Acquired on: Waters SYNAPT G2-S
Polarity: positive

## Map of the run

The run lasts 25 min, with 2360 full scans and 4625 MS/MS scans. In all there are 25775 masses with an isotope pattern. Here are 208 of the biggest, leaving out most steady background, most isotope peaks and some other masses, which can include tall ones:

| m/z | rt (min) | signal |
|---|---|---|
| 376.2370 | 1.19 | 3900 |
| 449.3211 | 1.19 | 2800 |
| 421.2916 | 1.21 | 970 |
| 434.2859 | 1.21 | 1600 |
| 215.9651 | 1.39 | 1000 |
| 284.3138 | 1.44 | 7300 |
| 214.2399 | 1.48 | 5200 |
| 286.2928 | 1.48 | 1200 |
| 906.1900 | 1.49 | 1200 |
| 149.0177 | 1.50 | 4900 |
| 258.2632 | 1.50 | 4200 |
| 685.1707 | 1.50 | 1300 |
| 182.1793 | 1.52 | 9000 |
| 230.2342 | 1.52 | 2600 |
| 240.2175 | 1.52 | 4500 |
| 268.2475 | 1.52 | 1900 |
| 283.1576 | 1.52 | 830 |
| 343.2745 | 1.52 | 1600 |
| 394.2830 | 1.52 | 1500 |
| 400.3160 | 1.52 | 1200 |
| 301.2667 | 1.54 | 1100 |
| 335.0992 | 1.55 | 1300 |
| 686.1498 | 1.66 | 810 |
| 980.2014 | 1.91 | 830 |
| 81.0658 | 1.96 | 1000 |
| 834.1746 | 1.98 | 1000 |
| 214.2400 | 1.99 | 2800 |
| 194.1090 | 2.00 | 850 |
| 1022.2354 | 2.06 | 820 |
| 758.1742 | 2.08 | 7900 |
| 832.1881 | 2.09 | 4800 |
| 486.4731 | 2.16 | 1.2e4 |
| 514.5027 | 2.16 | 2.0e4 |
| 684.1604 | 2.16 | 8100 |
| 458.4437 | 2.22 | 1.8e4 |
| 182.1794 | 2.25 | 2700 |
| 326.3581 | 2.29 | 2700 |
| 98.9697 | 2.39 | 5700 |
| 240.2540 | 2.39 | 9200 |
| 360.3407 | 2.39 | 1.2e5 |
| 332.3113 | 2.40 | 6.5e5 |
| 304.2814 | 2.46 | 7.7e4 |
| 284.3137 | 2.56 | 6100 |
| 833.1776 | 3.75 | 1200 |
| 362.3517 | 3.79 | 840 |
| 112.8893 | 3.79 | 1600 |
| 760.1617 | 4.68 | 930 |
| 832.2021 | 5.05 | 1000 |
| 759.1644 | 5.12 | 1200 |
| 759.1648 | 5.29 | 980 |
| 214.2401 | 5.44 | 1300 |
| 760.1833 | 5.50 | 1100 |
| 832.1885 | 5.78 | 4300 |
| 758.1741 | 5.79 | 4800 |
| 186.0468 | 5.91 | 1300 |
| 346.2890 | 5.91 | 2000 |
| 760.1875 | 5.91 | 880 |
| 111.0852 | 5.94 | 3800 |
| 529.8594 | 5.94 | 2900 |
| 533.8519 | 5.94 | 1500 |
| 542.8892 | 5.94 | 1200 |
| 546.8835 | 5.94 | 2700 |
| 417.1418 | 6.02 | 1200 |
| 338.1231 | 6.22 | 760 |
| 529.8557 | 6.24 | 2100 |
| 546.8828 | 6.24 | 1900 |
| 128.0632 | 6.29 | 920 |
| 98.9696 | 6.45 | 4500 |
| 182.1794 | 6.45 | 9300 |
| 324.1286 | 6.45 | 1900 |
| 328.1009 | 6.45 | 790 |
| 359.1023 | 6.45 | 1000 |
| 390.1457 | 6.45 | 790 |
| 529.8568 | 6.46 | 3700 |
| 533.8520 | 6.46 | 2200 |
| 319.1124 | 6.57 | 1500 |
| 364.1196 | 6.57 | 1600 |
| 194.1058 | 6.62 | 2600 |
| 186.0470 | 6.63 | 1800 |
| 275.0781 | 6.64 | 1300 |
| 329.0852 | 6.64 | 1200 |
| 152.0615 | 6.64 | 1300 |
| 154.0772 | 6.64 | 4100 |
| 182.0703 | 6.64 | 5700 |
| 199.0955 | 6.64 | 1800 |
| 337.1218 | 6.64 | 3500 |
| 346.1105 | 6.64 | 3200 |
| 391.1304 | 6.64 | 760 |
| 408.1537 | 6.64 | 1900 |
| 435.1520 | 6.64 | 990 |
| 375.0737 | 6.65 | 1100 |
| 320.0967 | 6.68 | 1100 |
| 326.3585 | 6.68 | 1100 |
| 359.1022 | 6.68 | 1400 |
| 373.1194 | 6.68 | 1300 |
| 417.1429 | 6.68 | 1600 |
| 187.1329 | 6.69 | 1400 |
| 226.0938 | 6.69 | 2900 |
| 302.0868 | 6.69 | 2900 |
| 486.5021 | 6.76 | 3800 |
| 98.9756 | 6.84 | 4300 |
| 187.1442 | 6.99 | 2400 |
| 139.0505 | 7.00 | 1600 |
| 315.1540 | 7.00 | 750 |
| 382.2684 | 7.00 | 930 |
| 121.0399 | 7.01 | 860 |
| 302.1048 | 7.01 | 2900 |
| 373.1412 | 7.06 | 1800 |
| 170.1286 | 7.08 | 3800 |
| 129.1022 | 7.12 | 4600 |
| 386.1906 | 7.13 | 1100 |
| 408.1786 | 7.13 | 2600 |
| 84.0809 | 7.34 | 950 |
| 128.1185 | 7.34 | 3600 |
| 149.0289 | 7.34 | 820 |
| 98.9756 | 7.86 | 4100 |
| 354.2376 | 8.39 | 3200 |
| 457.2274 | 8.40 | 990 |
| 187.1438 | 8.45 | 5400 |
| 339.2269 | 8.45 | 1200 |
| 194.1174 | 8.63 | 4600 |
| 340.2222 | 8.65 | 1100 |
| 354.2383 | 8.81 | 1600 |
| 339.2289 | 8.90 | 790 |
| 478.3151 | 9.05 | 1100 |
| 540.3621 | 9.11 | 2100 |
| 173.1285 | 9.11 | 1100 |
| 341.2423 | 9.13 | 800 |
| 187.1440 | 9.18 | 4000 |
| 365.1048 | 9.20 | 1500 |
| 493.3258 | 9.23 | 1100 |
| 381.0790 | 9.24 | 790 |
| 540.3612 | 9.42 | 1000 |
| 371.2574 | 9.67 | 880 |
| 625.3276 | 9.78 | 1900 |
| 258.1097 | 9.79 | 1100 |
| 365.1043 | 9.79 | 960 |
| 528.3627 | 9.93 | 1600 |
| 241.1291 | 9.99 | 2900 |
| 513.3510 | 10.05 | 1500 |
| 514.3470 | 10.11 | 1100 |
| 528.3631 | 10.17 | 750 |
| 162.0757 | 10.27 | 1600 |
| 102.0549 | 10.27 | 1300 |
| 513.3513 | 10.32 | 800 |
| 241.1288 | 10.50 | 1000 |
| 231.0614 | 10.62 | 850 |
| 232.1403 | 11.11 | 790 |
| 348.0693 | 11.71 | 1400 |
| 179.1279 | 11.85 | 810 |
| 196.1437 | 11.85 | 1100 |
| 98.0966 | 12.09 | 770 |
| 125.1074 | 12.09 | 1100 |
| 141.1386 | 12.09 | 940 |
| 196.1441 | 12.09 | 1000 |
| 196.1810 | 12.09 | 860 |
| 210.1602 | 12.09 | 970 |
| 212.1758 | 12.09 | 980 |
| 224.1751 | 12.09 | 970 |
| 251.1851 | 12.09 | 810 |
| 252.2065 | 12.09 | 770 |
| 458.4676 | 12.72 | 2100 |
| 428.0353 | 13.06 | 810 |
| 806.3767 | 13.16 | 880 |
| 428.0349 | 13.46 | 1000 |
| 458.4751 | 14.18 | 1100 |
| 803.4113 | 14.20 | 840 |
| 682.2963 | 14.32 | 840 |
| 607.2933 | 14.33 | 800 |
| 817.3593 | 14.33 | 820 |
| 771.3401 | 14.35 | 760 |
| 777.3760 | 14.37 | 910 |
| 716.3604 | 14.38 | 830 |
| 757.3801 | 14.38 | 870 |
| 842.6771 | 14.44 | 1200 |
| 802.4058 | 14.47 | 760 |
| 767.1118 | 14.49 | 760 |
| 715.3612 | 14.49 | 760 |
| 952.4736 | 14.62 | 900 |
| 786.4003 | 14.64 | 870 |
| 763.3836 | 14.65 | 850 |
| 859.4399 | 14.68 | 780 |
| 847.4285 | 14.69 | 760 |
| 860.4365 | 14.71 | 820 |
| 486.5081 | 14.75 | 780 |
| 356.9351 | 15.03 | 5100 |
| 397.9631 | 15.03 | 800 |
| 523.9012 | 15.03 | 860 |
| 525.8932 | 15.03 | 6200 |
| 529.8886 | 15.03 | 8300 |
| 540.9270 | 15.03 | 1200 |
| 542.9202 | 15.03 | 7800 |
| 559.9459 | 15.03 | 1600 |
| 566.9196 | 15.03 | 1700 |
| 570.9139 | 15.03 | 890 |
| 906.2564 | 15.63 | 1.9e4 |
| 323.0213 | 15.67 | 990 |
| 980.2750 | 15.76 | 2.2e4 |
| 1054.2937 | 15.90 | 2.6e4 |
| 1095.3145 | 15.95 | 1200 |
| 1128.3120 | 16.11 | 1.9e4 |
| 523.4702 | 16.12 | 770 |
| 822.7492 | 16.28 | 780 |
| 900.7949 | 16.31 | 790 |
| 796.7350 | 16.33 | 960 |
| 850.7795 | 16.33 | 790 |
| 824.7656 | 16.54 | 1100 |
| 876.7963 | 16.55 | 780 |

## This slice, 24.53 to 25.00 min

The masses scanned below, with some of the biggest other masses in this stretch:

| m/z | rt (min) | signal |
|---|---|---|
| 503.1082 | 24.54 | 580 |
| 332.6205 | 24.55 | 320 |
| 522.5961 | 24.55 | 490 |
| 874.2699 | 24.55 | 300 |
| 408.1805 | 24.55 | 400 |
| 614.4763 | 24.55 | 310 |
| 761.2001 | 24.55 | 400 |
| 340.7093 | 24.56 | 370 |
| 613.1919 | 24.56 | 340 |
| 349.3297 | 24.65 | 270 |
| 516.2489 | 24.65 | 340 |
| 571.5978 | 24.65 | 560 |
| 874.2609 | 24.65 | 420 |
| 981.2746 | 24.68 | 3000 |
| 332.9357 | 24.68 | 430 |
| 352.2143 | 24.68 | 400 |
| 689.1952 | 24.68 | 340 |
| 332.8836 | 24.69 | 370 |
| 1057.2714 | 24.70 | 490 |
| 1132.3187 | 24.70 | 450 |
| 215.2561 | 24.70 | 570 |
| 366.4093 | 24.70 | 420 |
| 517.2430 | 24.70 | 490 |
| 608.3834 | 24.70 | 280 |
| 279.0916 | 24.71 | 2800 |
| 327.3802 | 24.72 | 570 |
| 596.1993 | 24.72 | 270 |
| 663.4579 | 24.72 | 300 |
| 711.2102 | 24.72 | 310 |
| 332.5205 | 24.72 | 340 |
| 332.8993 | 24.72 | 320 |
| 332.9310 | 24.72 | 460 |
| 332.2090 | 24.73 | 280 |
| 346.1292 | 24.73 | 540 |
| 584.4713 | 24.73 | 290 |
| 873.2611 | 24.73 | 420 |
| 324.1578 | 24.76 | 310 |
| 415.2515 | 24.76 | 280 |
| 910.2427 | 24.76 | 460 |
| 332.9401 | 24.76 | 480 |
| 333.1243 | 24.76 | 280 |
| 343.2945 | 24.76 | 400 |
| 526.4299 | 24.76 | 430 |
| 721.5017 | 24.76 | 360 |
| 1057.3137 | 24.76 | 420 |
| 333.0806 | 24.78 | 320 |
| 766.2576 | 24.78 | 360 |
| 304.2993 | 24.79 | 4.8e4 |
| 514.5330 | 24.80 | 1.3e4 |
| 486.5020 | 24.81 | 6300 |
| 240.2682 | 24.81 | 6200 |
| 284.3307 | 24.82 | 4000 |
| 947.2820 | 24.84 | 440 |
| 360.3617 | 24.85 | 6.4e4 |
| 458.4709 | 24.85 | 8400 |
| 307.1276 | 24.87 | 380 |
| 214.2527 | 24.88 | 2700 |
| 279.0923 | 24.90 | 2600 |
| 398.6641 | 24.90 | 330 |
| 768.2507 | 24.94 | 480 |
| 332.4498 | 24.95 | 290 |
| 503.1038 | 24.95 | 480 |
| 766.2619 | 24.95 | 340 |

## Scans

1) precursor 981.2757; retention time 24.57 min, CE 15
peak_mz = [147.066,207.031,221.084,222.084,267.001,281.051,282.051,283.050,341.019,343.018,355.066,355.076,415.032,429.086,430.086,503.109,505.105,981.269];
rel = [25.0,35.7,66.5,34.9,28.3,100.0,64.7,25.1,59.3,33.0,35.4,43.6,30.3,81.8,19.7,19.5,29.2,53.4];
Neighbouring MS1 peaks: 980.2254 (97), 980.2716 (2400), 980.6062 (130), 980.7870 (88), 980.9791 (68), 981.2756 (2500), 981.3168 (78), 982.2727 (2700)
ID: Likely siloxane background ion.

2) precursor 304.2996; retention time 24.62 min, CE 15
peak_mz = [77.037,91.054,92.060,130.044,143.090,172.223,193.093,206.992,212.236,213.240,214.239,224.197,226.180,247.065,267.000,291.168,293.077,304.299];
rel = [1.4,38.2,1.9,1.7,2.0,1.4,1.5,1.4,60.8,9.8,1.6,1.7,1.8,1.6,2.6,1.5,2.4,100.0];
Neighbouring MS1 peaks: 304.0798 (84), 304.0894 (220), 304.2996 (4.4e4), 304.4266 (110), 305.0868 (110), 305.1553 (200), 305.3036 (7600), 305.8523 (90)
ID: [M]+ of C21H38N; probably Benzododecinium, CCCCCCCCCCCC[N+](C)(C)Cc1ccccc1 or a near isomer. Likely class: Benzene and substituted derivatives. This scan alone may not settle the call.
Fragment ions: 304.299 = C21H38N+ (precursor) | 212.236 = C14H30N+ (loss of C7H8) | 91.054 = C7H7+

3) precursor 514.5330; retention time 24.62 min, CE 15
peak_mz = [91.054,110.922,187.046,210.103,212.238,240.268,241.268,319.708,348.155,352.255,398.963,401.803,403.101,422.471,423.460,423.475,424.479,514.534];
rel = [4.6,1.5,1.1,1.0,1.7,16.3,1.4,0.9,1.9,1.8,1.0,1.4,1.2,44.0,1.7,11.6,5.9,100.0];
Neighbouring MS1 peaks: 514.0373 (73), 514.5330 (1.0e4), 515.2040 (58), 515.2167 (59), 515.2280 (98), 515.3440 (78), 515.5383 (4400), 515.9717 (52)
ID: Ion formula probably C36H68N+. This scan alone may not settle the call.
Fragment ions: 514.534 = C36H68N+ (precursor) | 422.471 = C29H60N+ (loss of C7H8) | 240.268 = C16H34N+ | 91.054 = C7H7+
Structure candidates for C36H68N [M]+, most likely first: benzyl-methyl-di(tetradecyl)azanium, CCCCCCCCCCCCCC[N+](C)(CCCCCCCCCCCCCC)Cc1ccccc1: 0.24 | something else: 0.76

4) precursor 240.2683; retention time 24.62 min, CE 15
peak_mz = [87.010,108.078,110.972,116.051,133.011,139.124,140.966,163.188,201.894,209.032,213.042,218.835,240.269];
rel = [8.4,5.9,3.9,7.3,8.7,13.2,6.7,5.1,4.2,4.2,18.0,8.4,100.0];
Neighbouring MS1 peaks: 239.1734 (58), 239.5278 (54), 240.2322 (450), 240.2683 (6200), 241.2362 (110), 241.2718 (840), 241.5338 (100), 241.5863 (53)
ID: Ion formula probably C16H34N+. May be an in-source fragment.

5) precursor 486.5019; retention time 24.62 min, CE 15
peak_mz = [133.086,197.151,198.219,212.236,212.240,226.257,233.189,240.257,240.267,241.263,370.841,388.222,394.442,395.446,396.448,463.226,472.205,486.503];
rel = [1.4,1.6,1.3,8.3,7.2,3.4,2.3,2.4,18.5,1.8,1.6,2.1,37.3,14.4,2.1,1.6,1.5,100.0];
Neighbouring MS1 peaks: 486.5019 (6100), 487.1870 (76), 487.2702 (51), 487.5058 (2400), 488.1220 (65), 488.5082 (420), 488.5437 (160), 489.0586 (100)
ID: Ion formula probably C34H64N+. The call may need more than this one scan.
Fragment ions: 486.503 = C34H64N+ (precursor) | 394.442 = C27H56N+ (loss of C7H8) | 240.267 = C16H34N+ | 212.236 = C14H30N+
Structure candidates for C34H64N [M]+, most likely first: benzyl-methyl-di(tridecyl)azanium, CCCCCCCCCCCCC[N+](C)(CCCCCCCCCCCCC)Cc1ccccc1: 0.11 | CCCCCCCCCCCCCC[N+](C)(CCCCCCCCCCCC)Cc1ccccc1 (in silico): 0.08 | something else: 0.81

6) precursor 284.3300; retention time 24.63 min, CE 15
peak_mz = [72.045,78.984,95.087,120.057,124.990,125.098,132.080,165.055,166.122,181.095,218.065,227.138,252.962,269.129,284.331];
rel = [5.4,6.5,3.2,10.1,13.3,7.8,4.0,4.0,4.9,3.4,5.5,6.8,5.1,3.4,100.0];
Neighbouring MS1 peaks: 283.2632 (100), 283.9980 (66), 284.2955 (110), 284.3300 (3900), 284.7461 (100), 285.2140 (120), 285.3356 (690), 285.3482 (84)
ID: Low-mass fragments fit 72.045 C3H6NO+.

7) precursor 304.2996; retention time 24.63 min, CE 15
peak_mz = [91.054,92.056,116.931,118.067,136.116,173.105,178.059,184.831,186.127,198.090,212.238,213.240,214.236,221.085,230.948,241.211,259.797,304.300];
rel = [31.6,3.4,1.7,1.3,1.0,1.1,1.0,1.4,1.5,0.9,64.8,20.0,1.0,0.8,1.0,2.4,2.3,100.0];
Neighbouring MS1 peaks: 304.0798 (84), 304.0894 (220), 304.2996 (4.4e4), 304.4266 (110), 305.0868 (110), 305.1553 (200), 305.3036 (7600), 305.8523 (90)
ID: [M]+ of C21H38N; probably Benzododecinium, CCCCCCCCCCCC[N+](C)(C)Cc1ccccc1 or a near isomer. Likely class: Benzene and substituted derivatives. This scan alone may not settle the call.
Fragment ions: 304.300 = C21H38N+ (precursor) | 212.238 = C14H30N+ (loss of C7H8) | 91.054 = C7H7+

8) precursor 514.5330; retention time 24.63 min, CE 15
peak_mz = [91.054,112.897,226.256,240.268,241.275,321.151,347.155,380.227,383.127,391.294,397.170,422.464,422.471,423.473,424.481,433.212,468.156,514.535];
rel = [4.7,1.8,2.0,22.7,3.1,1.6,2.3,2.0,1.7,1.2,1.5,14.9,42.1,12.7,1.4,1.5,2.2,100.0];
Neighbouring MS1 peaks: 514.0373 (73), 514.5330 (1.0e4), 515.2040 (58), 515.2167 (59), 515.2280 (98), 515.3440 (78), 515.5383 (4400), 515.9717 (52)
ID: C36H68N+; most likely C36H68N as [M]+. No structure assigned.
Fragment ions: 514.535 = C36H68N+ (precursor) | 422.471 = C29H60N+ (loss of C7H8) | 240.268 = C16H34N+ | 91.054 = C7H7+
Structure candidates for C36H68N [M]+, most likely first: benzyl-methyl-di(tetradecyl)azanium, CCCCCCCCCCCCCC[N+](C)(CCCCCCCCCCCCCC)Cc1ccccc1: 0.38 | something else: 0.62

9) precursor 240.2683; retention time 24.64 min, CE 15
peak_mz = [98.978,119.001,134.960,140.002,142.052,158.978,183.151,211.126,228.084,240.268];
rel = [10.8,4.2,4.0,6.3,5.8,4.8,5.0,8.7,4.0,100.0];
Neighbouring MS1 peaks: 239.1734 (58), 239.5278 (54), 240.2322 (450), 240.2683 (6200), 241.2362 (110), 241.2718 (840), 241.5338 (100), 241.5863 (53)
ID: Ion formula probably C16H34N+. May be an in-source fragment.

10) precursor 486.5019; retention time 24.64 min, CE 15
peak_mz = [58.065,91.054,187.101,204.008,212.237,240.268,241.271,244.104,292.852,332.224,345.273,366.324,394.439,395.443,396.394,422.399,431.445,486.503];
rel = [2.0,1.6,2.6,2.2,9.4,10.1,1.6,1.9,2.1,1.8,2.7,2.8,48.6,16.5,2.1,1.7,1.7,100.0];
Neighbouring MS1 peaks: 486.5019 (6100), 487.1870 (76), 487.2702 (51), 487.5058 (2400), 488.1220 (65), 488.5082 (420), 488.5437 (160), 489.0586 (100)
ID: C34H64N+; most likely C34H64N as [M]+. No structure assigned. Likely class: Benzene and substituted derivatives.
Fragment ions: 486.503 = C34H64N+ (precursor) | 394.439 = C27H56N+ (loss of C7H8) | 240.268 = C16H34N+ | 212.237 = C14H30N+ | 58.065 = C3H8N+
Structure candidates for C34H64N [M]+, most likely first: benzyl-methyl-di(tridecyl)azanium, CCCCCCCCCCCCC[N+](C)(CCCCCCCCCCCCC)Cc1ccccc1: 0.20 | CCCCCCCCCCCCCC[N+](C)(CCCCCCCCCCCC)Cc1ccccc1 (in silico): 0.15 | something else: 0.65

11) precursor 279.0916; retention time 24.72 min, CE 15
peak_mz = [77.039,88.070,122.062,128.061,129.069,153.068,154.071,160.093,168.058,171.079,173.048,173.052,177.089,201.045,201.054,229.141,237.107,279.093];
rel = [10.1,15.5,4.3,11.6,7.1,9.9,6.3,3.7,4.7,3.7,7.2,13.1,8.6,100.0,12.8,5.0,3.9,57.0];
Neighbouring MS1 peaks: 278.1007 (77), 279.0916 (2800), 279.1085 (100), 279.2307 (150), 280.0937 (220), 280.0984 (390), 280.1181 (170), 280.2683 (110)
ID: [M+H]+ of C18H15OP; best candidate, uncertain: Triphenylphosphine oxide, O=P(c1ccccc1)(c1ccccc1)c1ccccc1. Likely class: Benzene and substituted derivatives.
Fragment ions: 279.093 = C18H16OP+ (precursor) | 201.045 = C12H10OP+ (loss of C6H6)
Structure candidates for C18H15OP [M+H]+, most likely first: Triphenylphosphine oxide, O=P(c1ccccc1)(c1ccccc1)c1ccccc1: 0.62 | something else: 0.38

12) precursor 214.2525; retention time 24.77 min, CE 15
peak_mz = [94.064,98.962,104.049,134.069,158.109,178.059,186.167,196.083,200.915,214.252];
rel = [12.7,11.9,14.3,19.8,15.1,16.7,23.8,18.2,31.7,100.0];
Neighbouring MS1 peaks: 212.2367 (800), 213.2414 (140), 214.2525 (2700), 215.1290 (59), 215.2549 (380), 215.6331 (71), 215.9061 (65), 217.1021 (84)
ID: Ion formula probably C14H32N+. Some main peaks are unassigned, so the spectrum may be mixed.

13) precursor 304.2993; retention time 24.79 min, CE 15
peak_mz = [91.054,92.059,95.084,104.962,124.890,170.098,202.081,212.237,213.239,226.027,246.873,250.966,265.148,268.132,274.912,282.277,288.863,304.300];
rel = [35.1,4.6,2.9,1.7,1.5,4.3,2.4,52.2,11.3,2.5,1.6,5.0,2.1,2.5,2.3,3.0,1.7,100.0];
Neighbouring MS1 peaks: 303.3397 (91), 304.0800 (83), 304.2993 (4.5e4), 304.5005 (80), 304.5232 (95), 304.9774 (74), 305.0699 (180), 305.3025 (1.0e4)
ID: [M]+ of C21H38N; probably Benzododecinium, CCCCCCCCCCCC[N+](C)(C)Cc1ccccc1 or a near isomer. Likely class: Benzene and substituted derivatives. This scan alone may not settle the call.
Fragment ions: 304.300 = C21H38N+ (precursor) | 212.237 = C14H30N+ (loss of C7H8) | 95.084 = C7H11+ | 91.054 = C7H7+

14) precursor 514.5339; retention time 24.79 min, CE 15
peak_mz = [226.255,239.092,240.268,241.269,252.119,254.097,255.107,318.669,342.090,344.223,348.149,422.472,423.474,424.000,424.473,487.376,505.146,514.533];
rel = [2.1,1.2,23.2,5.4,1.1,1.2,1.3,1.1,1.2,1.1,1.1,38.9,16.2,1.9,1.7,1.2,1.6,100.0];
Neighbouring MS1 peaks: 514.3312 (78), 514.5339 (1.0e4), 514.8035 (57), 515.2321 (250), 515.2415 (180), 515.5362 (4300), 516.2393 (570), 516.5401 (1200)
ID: Ion formula probably C36H68N+. This scan alone may not settle the call.
Fragment ions: 514.533 = C36H68N+ (precursor) | 422.472 = C29H60N+ (loss of C7H8) | 240.268 = C16H34N+
Structure candidates for C36H68N [M]+, most likely first: benzyl-methyl-di(tetradecyl)azanium, CCCCCCCCCCCCCC[N+](C)(CCCCCCCCCCCCCC)Cc1ccccc1: 0.24 | something else: 0.76

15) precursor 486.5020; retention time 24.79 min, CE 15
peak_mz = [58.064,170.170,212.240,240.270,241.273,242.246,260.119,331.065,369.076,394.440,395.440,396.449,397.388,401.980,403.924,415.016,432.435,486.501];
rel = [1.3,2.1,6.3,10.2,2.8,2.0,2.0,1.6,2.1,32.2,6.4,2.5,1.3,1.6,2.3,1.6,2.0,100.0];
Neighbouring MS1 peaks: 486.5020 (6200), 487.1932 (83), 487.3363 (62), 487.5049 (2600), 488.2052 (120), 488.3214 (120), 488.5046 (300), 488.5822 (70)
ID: C34H64N+; most likely C34H64N as [M]+. No structure assigned. Likely class: Benzene and substituted derivatives. This scan alone may not settle the call.
Fragment ions: 486.501 = C34H64N+ (precursor) | 394.440 = C27H56N+ (loss of C7H8) | 240.270 = C16H34N+ | 58.064 = C3H8N+
Structure candidates for C34H64N [M]+, most likely first: benzyl-methyl-di(tridecyl)azanium, CCCCCCCCCCCCC[N+](C)(CCCCCCCCCCCCC)Cc1ccccc1: 0.16 | CCCCCCCCCCCCCC[N+](C)(CCCCCCCCCCCC)Cc1ccccc1 (in silico): 0.12 | something else: 0.72

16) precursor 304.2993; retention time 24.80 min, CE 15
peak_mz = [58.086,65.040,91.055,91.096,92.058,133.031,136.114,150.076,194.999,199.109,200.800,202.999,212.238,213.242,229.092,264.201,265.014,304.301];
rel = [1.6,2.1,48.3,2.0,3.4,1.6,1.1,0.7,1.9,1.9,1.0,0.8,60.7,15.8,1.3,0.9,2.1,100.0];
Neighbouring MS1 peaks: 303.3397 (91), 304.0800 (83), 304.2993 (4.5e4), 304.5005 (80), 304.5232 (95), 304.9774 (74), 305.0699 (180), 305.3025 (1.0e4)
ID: [M]+ of C21H38N; a weak lead is Benzododecinium, CCCCCCCCCCCC[N+](C)(C)Cc1ccccc1 or something close to it. Likely class: Benzene and substituted derivatives.
Fragment ions: 304.301 = C21H38N+ (precursor) | 212.238 = C14H30N+ (loss of C7H8) | 91.055 = C7H7+

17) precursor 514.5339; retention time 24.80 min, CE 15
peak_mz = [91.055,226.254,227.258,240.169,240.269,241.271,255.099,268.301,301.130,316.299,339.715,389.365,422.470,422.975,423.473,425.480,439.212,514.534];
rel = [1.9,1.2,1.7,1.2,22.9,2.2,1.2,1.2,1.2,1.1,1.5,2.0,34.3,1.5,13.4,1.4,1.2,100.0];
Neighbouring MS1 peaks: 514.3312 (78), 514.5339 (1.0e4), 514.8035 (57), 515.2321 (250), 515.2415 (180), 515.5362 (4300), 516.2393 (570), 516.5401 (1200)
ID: [M]+ of C36H68N; a weak lead is benzyl-methyl-di(tetradecyl)azanium, CCCCCCCCCCCCCC[N+](C)(CCCCCCCCCCCCCC)Cc1ccccc1 or something close to it. Likely class: Benzene and substituted derivatives.
Fragment ions: 514.534 = C36H68N+ (precursor) | 422.470 = C29H60N+ (loss of C7H8) | 240.269 = C16H34N+ | 91.055 = C7H7+
Structure candidates for C36H68N [M]+, most likely first: benzyl-methyl-di(tetradecyl)azanium, CCCCCCCCCCCCCC[N+](C)(CCCCCCCCCCCCCC)Cc1ccccc1: 0.37 | CCCCCCCCCCCCCCC[N+](C)(CCCCCCCCCCCCC)Cc1ccccc1 (in silico): 0.05 | something else: 0.58

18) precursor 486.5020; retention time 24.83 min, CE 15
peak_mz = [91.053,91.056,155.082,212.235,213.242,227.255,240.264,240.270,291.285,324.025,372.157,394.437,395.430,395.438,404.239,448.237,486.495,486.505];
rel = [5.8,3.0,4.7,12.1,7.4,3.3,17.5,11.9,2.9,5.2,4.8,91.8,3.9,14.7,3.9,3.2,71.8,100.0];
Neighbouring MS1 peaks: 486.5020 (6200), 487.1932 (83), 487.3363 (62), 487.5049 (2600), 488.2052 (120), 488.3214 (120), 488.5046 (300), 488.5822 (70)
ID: Ion formula probably C34H64N+. This scan alone may not settle the call.
Fragment ions: 486.505 = C34H64N+ (precursor) | 394.437 = C27H56N+ (loss of C7H8) | 240.270 = C16H34N+ | 212.235 = C14H30N+ | 91.053 = C7H7+
Structure candidates for C34H64N [M]+, most likely first: benzyl-dimethyl-pentacosylazanium, CCCCCCCCCCCCCCCCCCCCCCCCC[N+](C)(C)Cc1ccccc1: 0.12 | benzyl-methyl-di(tridecyl)azanium, CCCCCCCCCCCCC[N+](C)(CCCCCCCCCCCCC)Cc1ccccc1: 0.06 | something else: 0.82

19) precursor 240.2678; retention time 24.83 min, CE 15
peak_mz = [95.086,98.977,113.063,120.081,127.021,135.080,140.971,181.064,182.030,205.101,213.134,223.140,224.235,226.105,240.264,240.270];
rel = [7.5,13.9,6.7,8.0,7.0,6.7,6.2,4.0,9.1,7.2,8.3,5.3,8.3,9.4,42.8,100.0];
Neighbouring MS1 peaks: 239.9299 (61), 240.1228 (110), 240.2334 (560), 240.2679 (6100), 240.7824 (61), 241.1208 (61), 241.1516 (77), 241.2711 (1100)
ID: Ion formula probably C16H34N+. May be an in-source fragment.

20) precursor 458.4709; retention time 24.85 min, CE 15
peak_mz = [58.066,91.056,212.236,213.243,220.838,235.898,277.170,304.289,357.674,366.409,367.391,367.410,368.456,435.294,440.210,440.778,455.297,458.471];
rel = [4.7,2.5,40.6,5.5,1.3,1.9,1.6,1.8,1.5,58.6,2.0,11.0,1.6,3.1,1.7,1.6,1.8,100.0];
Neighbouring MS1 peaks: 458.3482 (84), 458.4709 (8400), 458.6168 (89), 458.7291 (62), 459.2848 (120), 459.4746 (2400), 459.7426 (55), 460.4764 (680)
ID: Ion formula probably C32H60N+. This scan alone may not settle the call.
Fragment ions: 458.471 = C32H60N+ (precursor) | 366.409 = C25H52N+ (loss of C7H8) | 212.236 = C14H30N+ | 58.066 = C3H8N+
Structure candidates for C32H60N [M]+, most likely first: benzyl-didodecyl-methylazanium, CCCCCCCCCCCC[N+](C)(CCCCCCCCCCCC)Cc1ccccc1: 0.24 | something else: 0.76

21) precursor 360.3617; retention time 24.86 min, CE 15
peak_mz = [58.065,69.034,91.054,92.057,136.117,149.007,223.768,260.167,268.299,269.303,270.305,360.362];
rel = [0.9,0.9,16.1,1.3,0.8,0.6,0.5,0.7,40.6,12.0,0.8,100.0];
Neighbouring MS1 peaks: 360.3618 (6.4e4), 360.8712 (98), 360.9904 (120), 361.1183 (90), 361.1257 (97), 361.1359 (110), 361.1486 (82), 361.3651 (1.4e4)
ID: [M]+ of C25H46N; probably Cetalkonium, CCCCCCCCCCCCCCCC[N+](C)(C)Cc1ccccc1 or a near isomer. Likely class: Benzene and substituted derivatives.
Fragment ions: 360.362 = C25H46N+ (precursor) | 268.299 = C18H38N+ (loss of C7H8) | 91.054 = C7H7+

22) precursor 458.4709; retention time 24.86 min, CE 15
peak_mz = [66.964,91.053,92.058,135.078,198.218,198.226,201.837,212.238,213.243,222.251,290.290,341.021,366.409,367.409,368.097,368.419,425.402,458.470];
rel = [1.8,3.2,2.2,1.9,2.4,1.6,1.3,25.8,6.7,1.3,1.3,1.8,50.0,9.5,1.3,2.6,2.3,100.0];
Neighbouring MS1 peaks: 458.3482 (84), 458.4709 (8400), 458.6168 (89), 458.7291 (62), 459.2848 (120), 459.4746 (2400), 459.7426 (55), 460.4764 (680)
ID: Ion formula probably C32H60N+. This scan alone may not settle the call.
Fragment ions: 458.470 = C32H60N+ (precursor) | 368.419 = C25H54N+ (loss of C7H6) | 366.409 = C25H52N+ (loss of C7H8) | 212.238 = C14H30N+ | 91.053 = C7H7+
Structure candidates for C32H60N [M]+, most likely first: benzyl-didodecyl-methylazanium, CCCCCCCCCCCC[N+](C)(CCCCCCCCCCCC)Cc1ccccc1: 0.24 | something else: 0.76

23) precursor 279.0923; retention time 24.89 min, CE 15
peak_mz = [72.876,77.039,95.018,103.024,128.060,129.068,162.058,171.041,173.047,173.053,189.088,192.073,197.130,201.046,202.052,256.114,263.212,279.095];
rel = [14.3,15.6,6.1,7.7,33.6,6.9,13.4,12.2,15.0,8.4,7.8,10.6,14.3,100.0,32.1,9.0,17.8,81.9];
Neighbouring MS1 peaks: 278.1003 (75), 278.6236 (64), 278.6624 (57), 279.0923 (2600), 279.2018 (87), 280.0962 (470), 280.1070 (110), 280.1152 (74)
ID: [M+H]+ of C18H15OP; best candidate, uncertain: Triphenylphosphine oxide, O=P(c1ccccc1)(c1ccccc1)c1ccccc1.

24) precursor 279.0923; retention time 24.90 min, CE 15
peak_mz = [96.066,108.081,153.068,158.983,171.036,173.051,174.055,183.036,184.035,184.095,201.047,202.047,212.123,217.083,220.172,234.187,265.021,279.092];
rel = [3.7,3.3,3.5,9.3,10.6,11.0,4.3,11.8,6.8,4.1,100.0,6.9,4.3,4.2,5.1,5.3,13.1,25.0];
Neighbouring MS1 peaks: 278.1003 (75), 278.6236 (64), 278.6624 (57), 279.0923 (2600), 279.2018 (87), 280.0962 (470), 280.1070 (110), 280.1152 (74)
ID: [M+H]+ of C18H15OP; best candidate, uncertain: Triphenylphosphine oxide, O=P(c1ccccc1)(c1ccccc1)c1ccccc1. Likely class: Benzene and substituted derivatives.
Fragment ions: 279.092 = C18H16OP+ (precursor) | 201.047 = C12H10OP+ (loss of C6H6)
Structure candidates for C18H15OP [M+H]+, most likely first: Triphenylphosphine oxide, O=P(c1ccccc1)(c1ccccc1)c1ccccc1: 0.62 | something else: 0.38

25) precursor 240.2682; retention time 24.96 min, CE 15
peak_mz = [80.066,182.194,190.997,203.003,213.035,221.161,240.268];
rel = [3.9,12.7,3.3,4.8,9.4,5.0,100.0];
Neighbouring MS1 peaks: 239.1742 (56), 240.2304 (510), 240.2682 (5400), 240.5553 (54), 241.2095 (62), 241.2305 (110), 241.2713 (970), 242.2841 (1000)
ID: Ion formula probably C16H34N+. May be an in-source fragment.

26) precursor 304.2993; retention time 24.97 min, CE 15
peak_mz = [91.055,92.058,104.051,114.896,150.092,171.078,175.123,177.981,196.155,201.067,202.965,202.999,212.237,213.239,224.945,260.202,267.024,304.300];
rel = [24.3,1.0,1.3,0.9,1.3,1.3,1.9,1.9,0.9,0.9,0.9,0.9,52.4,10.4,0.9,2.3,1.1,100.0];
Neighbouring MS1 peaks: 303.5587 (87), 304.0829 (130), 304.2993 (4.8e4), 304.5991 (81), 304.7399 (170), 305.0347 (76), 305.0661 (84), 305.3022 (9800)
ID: [M]+ of C21H38N; probably Benzododecinium, CCCCCCCCCCCC[N+](C)(C)Cc1ccccc1 or a near isomer. Likely class: Benzene and substituted derivatives. This scan alone may not settle the call.
Fragment ions: 304.300 = C21H38N+ (precursor) | 212.237 = C14H30N+ (loss of C7H8) | 91.055 = C7H7+

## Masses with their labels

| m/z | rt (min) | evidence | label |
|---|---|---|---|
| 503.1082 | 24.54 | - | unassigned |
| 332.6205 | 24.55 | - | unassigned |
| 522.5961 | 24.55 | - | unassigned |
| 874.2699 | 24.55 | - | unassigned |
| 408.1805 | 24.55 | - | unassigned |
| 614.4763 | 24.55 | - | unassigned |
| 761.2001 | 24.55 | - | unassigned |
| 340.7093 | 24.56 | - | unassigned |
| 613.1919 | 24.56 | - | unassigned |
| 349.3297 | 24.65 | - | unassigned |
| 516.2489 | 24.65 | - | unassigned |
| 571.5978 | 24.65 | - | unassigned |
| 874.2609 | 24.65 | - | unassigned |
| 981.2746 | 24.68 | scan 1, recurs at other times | probably a siloxane background ion (perhaps background, or a peak's tail) |
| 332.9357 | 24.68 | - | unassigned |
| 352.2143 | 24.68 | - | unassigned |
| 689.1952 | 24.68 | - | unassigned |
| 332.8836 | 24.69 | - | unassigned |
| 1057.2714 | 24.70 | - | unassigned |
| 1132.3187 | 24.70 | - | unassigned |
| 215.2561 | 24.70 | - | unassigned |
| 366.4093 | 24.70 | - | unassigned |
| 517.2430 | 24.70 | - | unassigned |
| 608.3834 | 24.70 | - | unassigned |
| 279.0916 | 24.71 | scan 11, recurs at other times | tentatively Triphenylphosphine oxide, C18H15OP [M+H]+, usually a lab contaminant (perhaps background, or a peak's tail) |
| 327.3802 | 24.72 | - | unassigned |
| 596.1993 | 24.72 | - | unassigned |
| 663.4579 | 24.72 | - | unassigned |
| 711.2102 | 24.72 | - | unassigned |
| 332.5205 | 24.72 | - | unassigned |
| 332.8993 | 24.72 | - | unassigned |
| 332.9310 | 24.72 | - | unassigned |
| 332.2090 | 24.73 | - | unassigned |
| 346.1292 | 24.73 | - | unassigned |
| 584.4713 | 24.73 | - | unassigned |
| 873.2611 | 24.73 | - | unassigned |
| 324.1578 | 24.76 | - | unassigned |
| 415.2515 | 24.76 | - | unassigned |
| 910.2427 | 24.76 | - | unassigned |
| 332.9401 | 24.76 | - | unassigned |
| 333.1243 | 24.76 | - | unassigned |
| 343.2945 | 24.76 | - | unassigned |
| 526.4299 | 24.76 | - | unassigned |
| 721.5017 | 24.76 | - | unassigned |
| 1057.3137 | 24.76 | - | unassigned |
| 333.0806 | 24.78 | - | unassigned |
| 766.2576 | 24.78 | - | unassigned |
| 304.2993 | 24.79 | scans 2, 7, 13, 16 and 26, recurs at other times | likely Benzododecinium or an isomer, C21H38N [M]+, usually a lab contaminant (perhaps background, or a peak's tail) |
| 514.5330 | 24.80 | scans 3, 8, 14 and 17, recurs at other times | tentatively benzyl-methyl-di(tetradecyl)azanium or an isomer, C36H68N [M]+, usually a lab contaminant (perhaps background, or a peak's tail) |
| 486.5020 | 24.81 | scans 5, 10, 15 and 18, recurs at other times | probably C34H64N [M]+ (perhaps background, or a peak's tail) |
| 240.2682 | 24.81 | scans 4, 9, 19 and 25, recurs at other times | tentatively C16H34N+ (perhaps background, or a peak's tail) |
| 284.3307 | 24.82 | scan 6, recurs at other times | unassigned (perhaps background, or a peak's tail) |
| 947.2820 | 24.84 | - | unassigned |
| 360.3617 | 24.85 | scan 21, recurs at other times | likely Cetalkonium or an isomer, C25H46N [M]+, usually a lab contaminant (perhaps background, or a peak's tail) |
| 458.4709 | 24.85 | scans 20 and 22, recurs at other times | tentatively C32H60N+ (perhaps background, or a peak's tail) |
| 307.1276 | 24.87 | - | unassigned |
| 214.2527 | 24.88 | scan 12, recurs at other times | tentatively C14H32N+ (the spectrum may be mixed) (perhaps background, or a peak's tail) |
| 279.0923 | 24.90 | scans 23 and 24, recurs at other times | tentatively Triphenylphosphine oxide, C18H15OP [M+H]+, usually a lab contaminant (perhaps background, or a peak's tail) |
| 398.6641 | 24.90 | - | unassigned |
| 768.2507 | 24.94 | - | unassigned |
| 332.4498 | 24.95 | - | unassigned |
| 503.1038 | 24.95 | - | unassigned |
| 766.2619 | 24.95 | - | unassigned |